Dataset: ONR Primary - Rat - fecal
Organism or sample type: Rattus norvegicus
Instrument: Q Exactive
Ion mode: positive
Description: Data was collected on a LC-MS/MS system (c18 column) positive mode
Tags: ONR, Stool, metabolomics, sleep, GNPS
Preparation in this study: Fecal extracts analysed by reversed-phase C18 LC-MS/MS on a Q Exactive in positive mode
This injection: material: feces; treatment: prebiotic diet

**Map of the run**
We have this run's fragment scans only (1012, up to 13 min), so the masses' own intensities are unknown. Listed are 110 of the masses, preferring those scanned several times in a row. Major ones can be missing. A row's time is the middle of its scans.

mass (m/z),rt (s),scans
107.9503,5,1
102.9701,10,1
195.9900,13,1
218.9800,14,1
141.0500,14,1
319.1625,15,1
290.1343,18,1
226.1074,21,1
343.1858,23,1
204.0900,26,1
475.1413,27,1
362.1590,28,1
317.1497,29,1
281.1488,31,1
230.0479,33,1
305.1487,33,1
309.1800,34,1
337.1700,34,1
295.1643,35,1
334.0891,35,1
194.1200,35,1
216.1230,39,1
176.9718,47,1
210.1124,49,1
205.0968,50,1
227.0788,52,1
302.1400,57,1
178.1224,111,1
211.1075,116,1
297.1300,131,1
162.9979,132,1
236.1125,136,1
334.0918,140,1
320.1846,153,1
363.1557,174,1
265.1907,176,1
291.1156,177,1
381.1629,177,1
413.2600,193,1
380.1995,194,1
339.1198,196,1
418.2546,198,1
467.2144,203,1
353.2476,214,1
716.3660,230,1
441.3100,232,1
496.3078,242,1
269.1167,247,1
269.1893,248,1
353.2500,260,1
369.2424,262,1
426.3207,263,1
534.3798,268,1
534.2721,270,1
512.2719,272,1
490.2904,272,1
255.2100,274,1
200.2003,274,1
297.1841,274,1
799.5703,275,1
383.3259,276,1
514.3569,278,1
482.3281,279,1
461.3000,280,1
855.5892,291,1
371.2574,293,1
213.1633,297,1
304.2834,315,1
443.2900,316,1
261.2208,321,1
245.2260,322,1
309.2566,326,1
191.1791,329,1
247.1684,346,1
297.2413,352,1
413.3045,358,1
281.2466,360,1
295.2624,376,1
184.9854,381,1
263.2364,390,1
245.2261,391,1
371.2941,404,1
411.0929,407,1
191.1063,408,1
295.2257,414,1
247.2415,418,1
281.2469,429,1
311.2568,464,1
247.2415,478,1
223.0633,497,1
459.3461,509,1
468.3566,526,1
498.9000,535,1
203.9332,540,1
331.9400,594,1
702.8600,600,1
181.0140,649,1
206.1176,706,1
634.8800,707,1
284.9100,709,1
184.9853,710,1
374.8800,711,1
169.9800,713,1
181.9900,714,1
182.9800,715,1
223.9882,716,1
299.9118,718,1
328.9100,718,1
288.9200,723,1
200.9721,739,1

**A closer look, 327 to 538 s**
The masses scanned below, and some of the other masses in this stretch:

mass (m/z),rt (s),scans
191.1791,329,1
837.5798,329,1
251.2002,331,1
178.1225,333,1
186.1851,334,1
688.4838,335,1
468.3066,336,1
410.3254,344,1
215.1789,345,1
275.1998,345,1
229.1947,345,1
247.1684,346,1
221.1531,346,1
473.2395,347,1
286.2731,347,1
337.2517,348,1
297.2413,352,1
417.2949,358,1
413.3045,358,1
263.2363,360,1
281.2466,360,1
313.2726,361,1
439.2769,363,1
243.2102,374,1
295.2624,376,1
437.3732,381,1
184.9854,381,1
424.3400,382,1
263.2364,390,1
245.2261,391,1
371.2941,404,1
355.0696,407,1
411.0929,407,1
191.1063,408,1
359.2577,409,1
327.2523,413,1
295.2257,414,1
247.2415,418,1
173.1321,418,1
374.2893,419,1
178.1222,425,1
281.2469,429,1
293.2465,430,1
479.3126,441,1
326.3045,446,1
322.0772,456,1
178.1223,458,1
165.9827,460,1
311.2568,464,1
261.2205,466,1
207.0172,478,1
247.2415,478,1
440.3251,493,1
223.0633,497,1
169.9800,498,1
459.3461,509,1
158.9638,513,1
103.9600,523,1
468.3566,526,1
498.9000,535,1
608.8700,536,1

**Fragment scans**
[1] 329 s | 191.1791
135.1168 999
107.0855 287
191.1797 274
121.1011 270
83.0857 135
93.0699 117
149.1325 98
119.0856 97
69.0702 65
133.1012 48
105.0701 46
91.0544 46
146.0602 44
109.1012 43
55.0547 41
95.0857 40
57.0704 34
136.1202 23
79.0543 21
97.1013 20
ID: Ion formula C14H23+; adduct and structure open.
Peak assignments:
- m/z 55.0547 C4H7+
- m/z 69.0702 C5H9+
- m/z 83.0857 C6H11+
- m/z 91.0544 C7H7+
- m/z 93.0699 C7H9+
- m/z 95.0857 C7H11+
- m/z 105.0701 C8H9+
- m/z 107.0855 C8H11+
- m/z 109.1012 C8H13+
- m/z 119.0856 C9H11+
- m/z 121.1011 C9H13+
- m/z 133.1012 C10H13+
- m/z 135.1168 C10H15+
- m/z 149.1325 C11H17+
- m/z 191.1797 precursor

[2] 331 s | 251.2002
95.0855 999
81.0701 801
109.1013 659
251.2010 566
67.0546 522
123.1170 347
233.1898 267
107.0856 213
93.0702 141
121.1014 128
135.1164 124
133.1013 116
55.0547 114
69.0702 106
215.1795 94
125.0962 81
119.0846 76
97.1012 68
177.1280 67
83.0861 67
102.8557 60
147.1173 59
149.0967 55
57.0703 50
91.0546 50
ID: Ion formula C16H27O2+; adduct and structure open. Likely class: Fatty Acyls.
Peak assignments:
- m/z 55.0547 C4H7+
- m/z 57.0703 C4H9+
- m/z 67.0546 C5H7+
- m/z 69.0702 C5H9+
- m/z 81.0701 C6H9+
- m/z 83.0861 C6H11+
- m/z 91.0546 C7H7+
- m/z 93.0702 C7H9+
- m/z 95.0855 C7H11+
- m/z 97.1012 C7H13+
- m/z 107.0856 C8H11+
- m/z 109.1013 C8H13+
- m/z 119.0846 C9H11+
- m/z 121.1014 C9H13+
- m/z 123.1170 C9H15+
- m/z 125.0962 C8H13O+
- m/z 133.1013 C10H13+
- m/z 135.1164 C10H15+
- m/z 147.1173 C11H15+
- m/z 149.0967 C10H13O+
- m/z 177.1280 C12H17O+
- m/z 215.1795 C16H23+
- m/z 233.1898 C16H25O+
- m/z 251.2010 precursor

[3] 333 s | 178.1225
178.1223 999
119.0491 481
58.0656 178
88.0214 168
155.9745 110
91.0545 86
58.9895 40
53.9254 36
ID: Ion formula C11H16NO+; adduct and structure open.
Peak assignments:
- m/z 58.0656 C3H8N+
- m/z 91.0545 C7H7+
- m/z 119.0491 C8H7O+
- m/z 178.1223 precursor
Structure candidates for C11H16NO [M]+, most likely first:
- trimethyl(phenacyl)azanium, C[N+](C)(C)CC(=O)c1ccccc1 0.23
- (3-formylphenyl)methyl-trimethylazanium, C[N+](C)(C)Cc1cccc(C=O)c1 0.18
- (2-formylphenyl)methyl-trimethylazanium, C[N+](C)(C)Cc1ccccc1C=O 0.17
- (4-formylphenyl)methyl-trimethylazanium, C[N+](C)(C)Cc1ccc(C=O)cc1 0.04
- other 0.38

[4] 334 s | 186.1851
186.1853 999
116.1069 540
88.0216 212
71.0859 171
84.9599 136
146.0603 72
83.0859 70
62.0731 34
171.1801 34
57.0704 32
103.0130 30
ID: Ion C11H24NO+, likely [M+H]+ of C11H23NO; structure open.
Peak assignments:
- m/z 57.0704 C4H9+
- m/z 71.0859 C5H11+
- m/z 83.0859 C6H11+
- m/z 116.1069 C6H14NO+
- m/z 186.1853 precursor
Structure candidates for C11H23NO [M+H]+, most likely first:
- CCC(C)CNC(=O)C(C)C(C)C (in silico) 0.12
- N-[(2S)-2-methylbutyl]hexanamide, CCCCCC(=O)NCC(C)CC 0.08
- 3-methyl-N-(2-methylbutyl)pentanamide, CCC(C)CNC(=O)CC(C)CC 0.08
- N-pentylhexanamide, CCCCCNC(=O)CCCCC 0.07
- other 0.65

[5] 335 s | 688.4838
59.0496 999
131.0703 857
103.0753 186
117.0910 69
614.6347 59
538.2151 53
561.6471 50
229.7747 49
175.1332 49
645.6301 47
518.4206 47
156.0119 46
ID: Ion C33H70NO13+, likely [M+NH4]+ of C33H66O13; structure open. Likely class: Organooxygen compounds.
Peak assignments:
- m/z 59.0496 C3H7O+
- m/z 103.0753 C5H11O2+
- m/z 117.0910 C6H13O2+
- m/z 131.0703 C6H11O3+
- m/z 175.1332 C9H19O3+
Structure candidates for C33H66O13 [M+NH4]+, most likely first:
- CC(O)COC(C)COC(C)COC(C)COC(C)COC(C)COC(C)COC(C)COC(C)COC(C)COC(C)C(=O)O (in silico) 0.10
- CC(O)COC(C)COC(C)COC(C)COC(C)COC(C)COC(C)COC(C)COC(C)COC(C)COCCC(=O)O 0.08
- other 0.82

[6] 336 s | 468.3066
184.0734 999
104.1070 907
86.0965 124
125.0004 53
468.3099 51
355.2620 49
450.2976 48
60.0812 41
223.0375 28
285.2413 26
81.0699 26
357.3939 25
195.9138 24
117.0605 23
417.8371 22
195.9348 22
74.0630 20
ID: LPC 14:0, C22H46NO7P, [M+H]+; lysophosphatidylcholine by its class-specific fragments. The spectrum gives chain length, not branching or attachment site.
Peak assignments:
- m/z 60.0812 C3H10N+
- m/z 86.0965 C5H12N+
- m/z 104.1070 C5H14NO+
- m/z 125.0004 C2H6O4P+
- m/z 184.0734 C5H15NO4P+
- m/z 355.2620 C17H40O5P+
- m/z 450.2976 C22H45NO6P+
- m/z 468.3099 precursor

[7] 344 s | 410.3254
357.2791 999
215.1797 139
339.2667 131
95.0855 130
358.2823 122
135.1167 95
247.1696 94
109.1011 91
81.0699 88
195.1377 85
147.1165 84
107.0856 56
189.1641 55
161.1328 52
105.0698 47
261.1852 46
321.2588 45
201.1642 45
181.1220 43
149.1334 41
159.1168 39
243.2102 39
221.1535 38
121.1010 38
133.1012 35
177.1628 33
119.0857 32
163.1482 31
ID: Level 2: Deoxycholic acid | C24H40O4 | [M+NH4]+ | CC(CCC(=O)O)C1CCC2C3CCC4CC(O)CCC4(C)C3CC(O)C12C The spectrum does not separate it from ChenoDeoxyCholic acid (CC(CCC(=O)O)C1CCC2C3C(O)CC4CC(O)CCC4(C)C3CCC12C). Belongs to Steroids and steroid derivatives.
Peak assignments:
- m/z 81.0699 C6H9+
- m/z 95.0855 C7H11+
- m/z 105.0698 C8H9+
- m/z 107.0856 C8H11+
- m/z 109.1011 C8H13+
- m/z 119.0857 C9H11+
- m/z 121.1010 C9H13+
- m/z 133.1012 C10H13+
- m/z 135.1167 C10H15+
- m/z 147.1165 C11H15+
- m/z 149.1334 C11H17+
- m/z 159.1168 C12H15+
- m/z 161.1328 C12H17+
- m/z 163.1482 C12H19+
- m/z 181.1220 C11H17O2+
- m/z 189.1641 C14H21+
- m/z 195.1377 C12H19O2+
- m/z 201.1642 C15H21+
- m/z 215.1797 C16H23+
- m/z 221.1535 C14H21O2+
- m/z 321.2588 C24H33+
- m/z 357.2791 C24H37O2+

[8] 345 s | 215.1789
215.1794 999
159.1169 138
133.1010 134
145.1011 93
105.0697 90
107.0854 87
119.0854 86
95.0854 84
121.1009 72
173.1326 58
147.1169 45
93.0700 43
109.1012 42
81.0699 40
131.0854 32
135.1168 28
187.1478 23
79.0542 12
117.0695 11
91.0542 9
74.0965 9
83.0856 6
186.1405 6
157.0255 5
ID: Ion formula C16H23+; adduct and structure open.
Peak assignments:
- m/z 79.0542 C6H7+
- m/z 81.0699 C6H9+
- m/z 83.0856 C6H11+
- m/z 91.0542 C7H7+
- m/z 93.0700 C7H9+
- m/z 95.0854 C7H11+
- m/z 105.0697 C8H9+
- m/z 107.0854 C8H11+
- m/z 109.1012 C8H13+
- m/z 117.0695 C9H9+
- m/z 119.0854 C9H11+
- m/z 121.1009 C9H13+
- m/z 131.0854 C10H11+
- m/z 133.1010 C10H13+
- m/z 135.1168 C10H15+
- m/z 145.1011 C11H13+
- m/z 147.1169 C11H15+
- m/z 159.1169 C12H15+
- m/z 173.1326 C13H17+
- m/z 187.1478 C14H19+
- m/z 215.1794 precursor

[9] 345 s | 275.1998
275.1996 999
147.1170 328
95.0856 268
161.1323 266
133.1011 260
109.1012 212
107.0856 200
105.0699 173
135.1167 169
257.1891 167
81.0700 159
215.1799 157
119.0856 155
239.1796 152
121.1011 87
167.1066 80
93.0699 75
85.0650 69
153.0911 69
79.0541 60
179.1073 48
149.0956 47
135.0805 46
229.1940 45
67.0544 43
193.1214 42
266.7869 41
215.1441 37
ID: Ion formula C18H27O2+; adduct and structure open. Likely class: Fatty Acyls.
Peak assignments:
- m/z 67.0544 C5H7+
- m/z 79.0541 C6H7+
- m/z 81.0700 C6H9+
- m/z 85.0650 C5H9O+
- m/z 93.0699 C7H9+
- m/z 95.0856 C7H11+
- m/z 105.0699 C8H9+
- m/z 107.0856 C8H11+
- m/z 109.1012 C8H13+
- m/z 119.0856 C9H11+
- m/z 121.1011 C9H13+
- m/z 133.1011 C10H13+
- m/z 135.0805 C9H11O+
- m/z 135.1167 C10H15+
- m/z 147.1170 C11H15+
- m/z 149.0956 C10H13O+
- m/z 153.0911 C9H13O2+
- m/z 161.1323 C12H17+
- m/z 167.1066 C10H15O2+
- m/z 179.1073 C11H15O2+
- m/z 193.1214 C12H17O2+
- m/z 215.1799 C16H23+
- m/z 229.1940 C17H25+
- m/z 239.1796 C18H23+
- m/z 257.1891 C18H25O+
- m/z 275.1996 precursor

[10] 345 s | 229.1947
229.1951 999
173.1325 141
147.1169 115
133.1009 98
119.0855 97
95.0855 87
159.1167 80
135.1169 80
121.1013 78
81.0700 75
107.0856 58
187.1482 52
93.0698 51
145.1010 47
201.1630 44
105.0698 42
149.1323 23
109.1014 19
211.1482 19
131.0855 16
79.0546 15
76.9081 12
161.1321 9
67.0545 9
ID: Ion formula C17H25+; adduct and structure open.
Peak assignments:
- m/z 67.0545 C5H7+
- m/z 79.0546 C6H7+
- m/z 81.0700 C6H9+
- m/z 93.0698 C7H9+
- m/z 95.0855 C7H11+
- m/z 105.0698 C8H9+
- m/z 107.0856 C8H11+
- m/z 109.1014 C8H13+
- m/z 119.0855 C9H11+
- m/z 121.1013 C9H13+
- m/z 131.0855 C10H11+
- m/z 133.1009 C10H13+
- m/z 135.1169 C10H15+
- m/z 145.1010 C11H13+
- m/z 147.1169 C11H15+
- m/z 149.1323 C11H17+
- m/z 159.1167 C12H15+
- m/z 161.1321 C12H17+
- m/z 173.1325 C13H17+
- m/z 187.1482 C14H19+
- m/z 201.1630 C15H21+
- m/z 229.1951 precursor

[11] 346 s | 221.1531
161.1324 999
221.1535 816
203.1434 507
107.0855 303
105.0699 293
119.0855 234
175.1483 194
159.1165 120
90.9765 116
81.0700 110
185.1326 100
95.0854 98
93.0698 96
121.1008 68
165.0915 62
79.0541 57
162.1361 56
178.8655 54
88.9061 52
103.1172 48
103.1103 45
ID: Ion C14H21O2+, likely [M+H]+ of C14H20O2; structure open.
Peak assignments:
- m/z 79.0541 C6H7+
- m/z 81.0700 C6H9+
- m/z 93.0698 C7H9+
- m/z 95.0854 C7H11+
- m/z 105.0699 C8H9+
- m/z 107.0855 C8H11+
- m/z 119.0855 C9H11+
- m/z 121.1008 C9H13+
- m/z 159.1165 C12H15+
- m/z 161.1324 C12H17+
- m/z 165.0915 C10H13O2+
- m/z 175.1483 C13H19+
- m/z 185.1326 C14H17+
- m/z 203.1434 C14H19O+
- m/z 221.1535 precursor

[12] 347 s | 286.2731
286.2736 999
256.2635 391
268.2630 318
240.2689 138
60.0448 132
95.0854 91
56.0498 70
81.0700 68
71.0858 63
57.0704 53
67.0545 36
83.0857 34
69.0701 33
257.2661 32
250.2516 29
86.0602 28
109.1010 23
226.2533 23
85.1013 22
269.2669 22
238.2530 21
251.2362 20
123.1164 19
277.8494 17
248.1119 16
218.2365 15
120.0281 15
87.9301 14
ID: Ion formula C17H36NO2+; adduct and structure open. Likely class: Organooxygen compounds.
Peak assignments:
- m/z 56.0498 C3H6N+
- m/z 57.0704 C4H9+
- m/z 60.0448 C2H6NO+
- m/z 67.0545 C5H7+
- m/z 69.0701 C5H9+
- m/z 71.0858 C5H11+
- m/z 81.0700 C6H9+
- m/z 83.0857 C6H11+
- m/z 85.1013 C6H13+
- m/z 86.0602 C4H8NO+
- m/z 95.0854 C7H11+
- m/z 109.1010 C8H13+
- m/z 123.1164 C9H15+
- m/z 226.2533 C15H32N+
- m/z 238.2530 C16H32N+
- m/z 240.2689 C16H34N+
- m/z 251.2362 C17H31O+
- m/z 256.2635 C16H34NO+
- m/z 268.2630 C17H34NO+
- m/z 286.2736 precursor

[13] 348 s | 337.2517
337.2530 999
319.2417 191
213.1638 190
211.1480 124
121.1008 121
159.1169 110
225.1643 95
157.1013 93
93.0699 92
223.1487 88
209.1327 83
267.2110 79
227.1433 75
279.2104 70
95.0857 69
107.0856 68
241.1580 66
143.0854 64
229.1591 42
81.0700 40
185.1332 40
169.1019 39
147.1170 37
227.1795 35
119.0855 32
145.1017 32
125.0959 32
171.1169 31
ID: Ion formula C24H33O+; adduct and structure open.
Peak assignments:
- m/z 81.0700 C6H9+
- m/z 93.0699 C7H9+
- m/z 95.0857 C7H11+
- m/z 107.0856 C8H11+
- m/z 119.0855 C9H11+
- m/z 121.1008 C9H13+
- m/z 125.0959 C8H13O+
- m/z 143.0854 C11H11+
- m/z 145.1017 C11H13+
- m/z 147.1170 C11H15+
- m/z 157.1013 C12H13+
- m/z 159.1169 C12H15+
- m/z 169.1019 C13H13+
- m/z 171.1169 C13H15+
- m/z 185.1332 C14H17+
- m/z 209.1327 C16H17+
- m/z 211.1480 C16H19+
- m/z 213.1638 C16H21+
- m/z 223.1487 C17H19+
- m/z 225.1643 C17H21+
- m/z 227.1433 C16H19O+
- m/z 227.1795 C17H23+
- m/z 229.1591 C16H21O+
- m/z 241.1580 C17H21O+
- m/z 267.2110 C20H27+
- m/z 279.2104 C21H27+
- m/z 319.2417 C24H31+
- m/z 337.2530 precursor

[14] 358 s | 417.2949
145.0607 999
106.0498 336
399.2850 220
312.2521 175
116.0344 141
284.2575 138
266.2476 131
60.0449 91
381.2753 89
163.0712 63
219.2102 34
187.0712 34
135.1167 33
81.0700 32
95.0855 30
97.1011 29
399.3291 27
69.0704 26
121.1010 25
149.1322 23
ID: Ion C21H41N2O6+, likely [M+H]+ of C21H40N2O6; structure open. Likely class: Carboxylic acids and derivatives.
Peak assignments:
- m/z 60.0449 C2H6NO+
- m/z 106.0498 C3H8NO3+
- m/z 116.0344 C4H6NO3+
- m/z 145.0607 C5H9N2O3+
- m/z 163.0712 C5H11N2O4+
- m/z 266.2476 C17H32NO+
- m/z 284.2575 C17H34NO2+
- m/z 312.2521 C18H34NO3+
- m/z 381.2753 C21H37N2O4+
- m/z 399.2850 C21H39N2O5+
Structure candidates for C21H40N2O6 [M+H]+, most likely first:
- CCCCCCCCCCCCCC(O)CC(=O)NCC(=O)NC(CO)C(=O)O (in silico) 0.15
- CC(C)CCCCCCCCCCC(O)CC(=O)NCC(=O)NC(CO)C(=O)O (in silico) 0.06
- other 0.79

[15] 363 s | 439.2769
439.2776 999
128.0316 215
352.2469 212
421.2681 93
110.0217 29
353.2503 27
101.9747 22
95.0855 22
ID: Ion C21H40N2NaO6+, likely [M+Na]+ of C21H40N2O6; structure open. Likely class: Carboxylic acids and derivatives.
Peak assignments:
- m/z 95.0855 C7H11+
- m/z 110.0217 C3H5NNaO2+
- m/z 128.0316 C3H7NNaO3+
- m/z 421.2681 C21H38N2NaO5+
- m/z 439.2776 precursor
Structure candidates for C21H40N2O6 [M+Na]+, most likely first:
- CCCCCCCCCCCCCC(O)CC(=O)NCC(=O)NC(CO)C(=O)O (in silico) 0.07
- CC(C)CCCCCCCCCCC(O)CC(=O)NCC(=O)NC(CO)C(=O)O (in silico) 0.05
- other 0.88

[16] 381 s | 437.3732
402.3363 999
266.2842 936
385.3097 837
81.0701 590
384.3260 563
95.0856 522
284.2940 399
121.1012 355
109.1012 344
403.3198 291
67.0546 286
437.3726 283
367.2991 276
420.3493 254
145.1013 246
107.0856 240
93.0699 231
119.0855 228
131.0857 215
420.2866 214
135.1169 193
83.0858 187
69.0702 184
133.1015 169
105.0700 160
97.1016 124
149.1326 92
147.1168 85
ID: Best ion formula, uncertain: C26H49N2O3+.
Peak assignments:
- m/z 67.0546 C5H7+
- m/z 69.0702 C5H9+
- m/z 81.0701 C6H9+
- m/z 83.0858 C6H11+
- m/z 93.0699 C7H9+
- m/z 95.0856 C7H11+
- m/z 97.1016 C7H13+
- m/z 105.0700 C8H9+
- m/z 107.0856 C8H11+
- m/z 109.1012 C8H13+
- m/z 119.0855 C9H11+
- m/z 121.1012 C9H13+
- m/z 131.0857 C10H11+
- m/z 133.1015 C10H13+
- m/z 135.1169 C10H15+
- m/z 145.1013 C11H13+
- m/z 147.1168 C11H15+
- m/z 149.1326 C11H17+
- m/z 266.2842 C18H36N+
- m/z 284.2940 C18H38NO+
- m/z 384.3260 C26H42NO+
- m/z 402.3363 C26H44NO2+
- m/z 437.3726 precursor

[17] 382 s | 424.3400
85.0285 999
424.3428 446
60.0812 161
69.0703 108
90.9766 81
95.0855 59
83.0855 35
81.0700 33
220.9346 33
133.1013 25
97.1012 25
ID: Ion formula C25H46NO4+; adduct and structure open. Likely class: Fatty Acyls.
Peak assignments:
- m/z 60.0812 C3H10N+
- m/z 69.0703 C5H9+
- m/z 85.0285 C4H5O2+
- m/z 95.0855 C7H11+
- m/z 424.3428 precursor

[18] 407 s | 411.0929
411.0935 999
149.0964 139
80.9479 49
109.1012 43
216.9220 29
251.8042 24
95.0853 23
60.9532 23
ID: Small ions: 149.0964 C10H13O+, 109.1012 C8H13+, 95.0853 C7H11+.

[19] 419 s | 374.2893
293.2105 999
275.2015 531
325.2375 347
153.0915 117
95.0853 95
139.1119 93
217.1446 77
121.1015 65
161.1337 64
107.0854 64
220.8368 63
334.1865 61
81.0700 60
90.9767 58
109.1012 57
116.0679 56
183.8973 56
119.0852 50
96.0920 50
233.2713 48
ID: Ion C20H40NO5+, likely [M+NH4]+ of C20H36O5; structure open.
Peak assignments:
- m/z 81.0700 C6H9+
- m/z 95.0853 C7H11+
- m/z 107.0854 C8H11+
- m/z 109.1012 C8H13+
- m/z 119.0852 C9H11+
- m/z 121.1015 C9H13+
- m/z 139.1119 C9H15O+
- m/z 153.0915 C9H13O2+
- m/z 275.2015 C18H27O2+
- m/z 293.2105 C18H29O3+
- m/z 325.2375 C19H33O4+
Structure candidates for C20H36O5 [M+NH4]+, most likely first:
- dimethyl 3-oxooctadecanedioate, COC(=O)CCCCCCCCCCCCCCC(=O)CC(=O)OC 0.14
- dimethyl 9-oxooctadecanedioate, COC(=O)CCCCCCCCC(=O)CCCCCCCC(=O)OC 0.14
- methyl 8-[3-(8-methoxy-8-oxooctyl)oxiran-2-yl]octanoate, COC(=O)CCCCCCCC1OC1CCCCCCCC(=O)OC 0.06
- other 0.66

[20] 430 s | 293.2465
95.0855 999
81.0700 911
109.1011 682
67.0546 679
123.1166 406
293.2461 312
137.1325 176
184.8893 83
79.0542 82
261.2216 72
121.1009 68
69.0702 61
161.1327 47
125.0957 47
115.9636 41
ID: Ion formula C19H33O2+; adduct and structure open. Likely class: Fatty Acyls.
Peak assignments:
- m/z 67.0546 C5H7+
- m/z 69.0702 C5H9+
- m/z 79.0542 C6H7+
- m/z 81.0700 C6H9+
- m/z 95.0855 C7H11+
- m/z 109.1011 C8H13+
- m/z 121.1009 C9H13+
- m/z 123.1166 C9H15+
- m/z 125.0957 C8H13O+
- m/z 137.1325 C10H17+
- m/z 161.1327 C12H17+
- m/z 261.2216 C18H29O+
- m/z 293.2461 precursor

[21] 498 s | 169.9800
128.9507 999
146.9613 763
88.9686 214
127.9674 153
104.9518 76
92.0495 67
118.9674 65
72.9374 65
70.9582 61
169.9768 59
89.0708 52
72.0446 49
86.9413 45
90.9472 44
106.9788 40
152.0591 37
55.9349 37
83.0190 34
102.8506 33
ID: Reads as inorganic or metal-containing ion.

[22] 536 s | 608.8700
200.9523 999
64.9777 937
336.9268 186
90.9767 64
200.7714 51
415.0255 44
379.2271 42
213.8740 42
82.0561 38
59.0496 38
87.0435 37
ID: Reads as inorganic or metal-containing ion.

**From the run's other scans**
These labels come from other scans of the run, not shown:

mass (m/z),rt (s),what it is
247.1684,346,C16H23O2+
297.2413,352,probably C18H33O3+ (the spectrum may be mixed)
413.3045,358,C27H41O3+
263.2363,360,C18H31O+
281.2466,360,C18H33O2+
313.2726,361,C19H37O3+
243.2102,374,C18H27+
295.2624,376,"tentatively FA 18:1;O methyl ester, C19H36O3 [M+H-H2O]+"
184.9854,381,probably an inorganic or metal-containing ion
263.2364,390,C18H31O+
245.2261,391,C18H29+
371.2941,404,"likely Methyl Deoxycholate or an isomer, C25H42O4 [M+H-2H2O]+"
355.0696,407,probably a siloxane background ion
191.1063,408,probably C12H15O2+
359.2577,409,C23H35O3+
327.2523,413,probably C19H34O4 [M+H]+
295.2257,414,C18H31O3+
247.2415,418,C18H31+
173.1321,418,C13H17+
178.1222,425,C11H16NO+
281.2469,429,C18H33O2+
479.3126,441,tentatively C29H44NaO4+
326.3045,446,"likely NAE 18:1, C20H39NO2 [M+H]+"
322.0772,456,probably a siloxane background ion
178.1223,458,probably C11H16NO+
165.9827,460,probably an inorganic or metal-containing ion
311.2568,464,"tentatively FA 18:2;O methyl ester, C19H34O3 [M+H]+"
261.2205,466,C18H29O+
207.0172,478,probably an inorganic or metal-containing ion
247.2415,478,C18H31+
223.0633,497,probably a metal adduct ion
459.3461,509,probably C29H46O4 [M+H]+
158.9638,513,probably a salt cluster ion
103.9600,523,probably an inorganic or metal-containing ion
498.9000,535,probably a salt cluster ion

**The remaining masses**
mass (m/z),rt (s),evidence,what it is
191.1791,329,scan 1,C14H23+
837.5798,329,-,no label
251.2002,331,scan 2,C16H27O2+
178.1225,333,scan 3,C11H16NO+
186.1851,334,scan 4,probably C11H23NO [M+H]+
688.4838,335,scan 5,probably C33H66O13 [M+NH4]+
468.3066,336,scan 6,"LPC 14:0, C22H46NO7P [M+H]+"
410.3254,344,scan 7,"putatively Deoxycholic acid or an isomer, C24H40O4 [M+NH4]+"
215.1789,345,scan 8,C16H23+
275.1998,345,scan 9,C18H27O2+
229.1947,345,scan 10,C17H25+
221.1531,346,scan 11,probably C14H20O2 [M+H]+
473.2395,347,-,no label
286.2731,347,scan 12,C17H36NO2+
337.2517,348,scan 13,C24H33O+
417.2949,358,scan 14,probably C21H40N2O6 [M+H]+
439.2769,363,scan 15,probably C21H40N2O6 [M+Na]+
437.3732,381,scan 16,tentatively C26H49N2O3+
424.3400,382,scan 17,C25H46NO4+
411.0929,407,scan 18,no label
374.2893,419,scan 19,probably C20H36O5 [M+NH4]+
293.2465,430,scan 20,C19H33O2+
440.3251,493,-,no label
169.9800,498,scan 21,probably an inorganic or metal-containing ion
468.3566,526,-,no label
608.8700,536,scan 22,probably an inorganic or metal-containing ion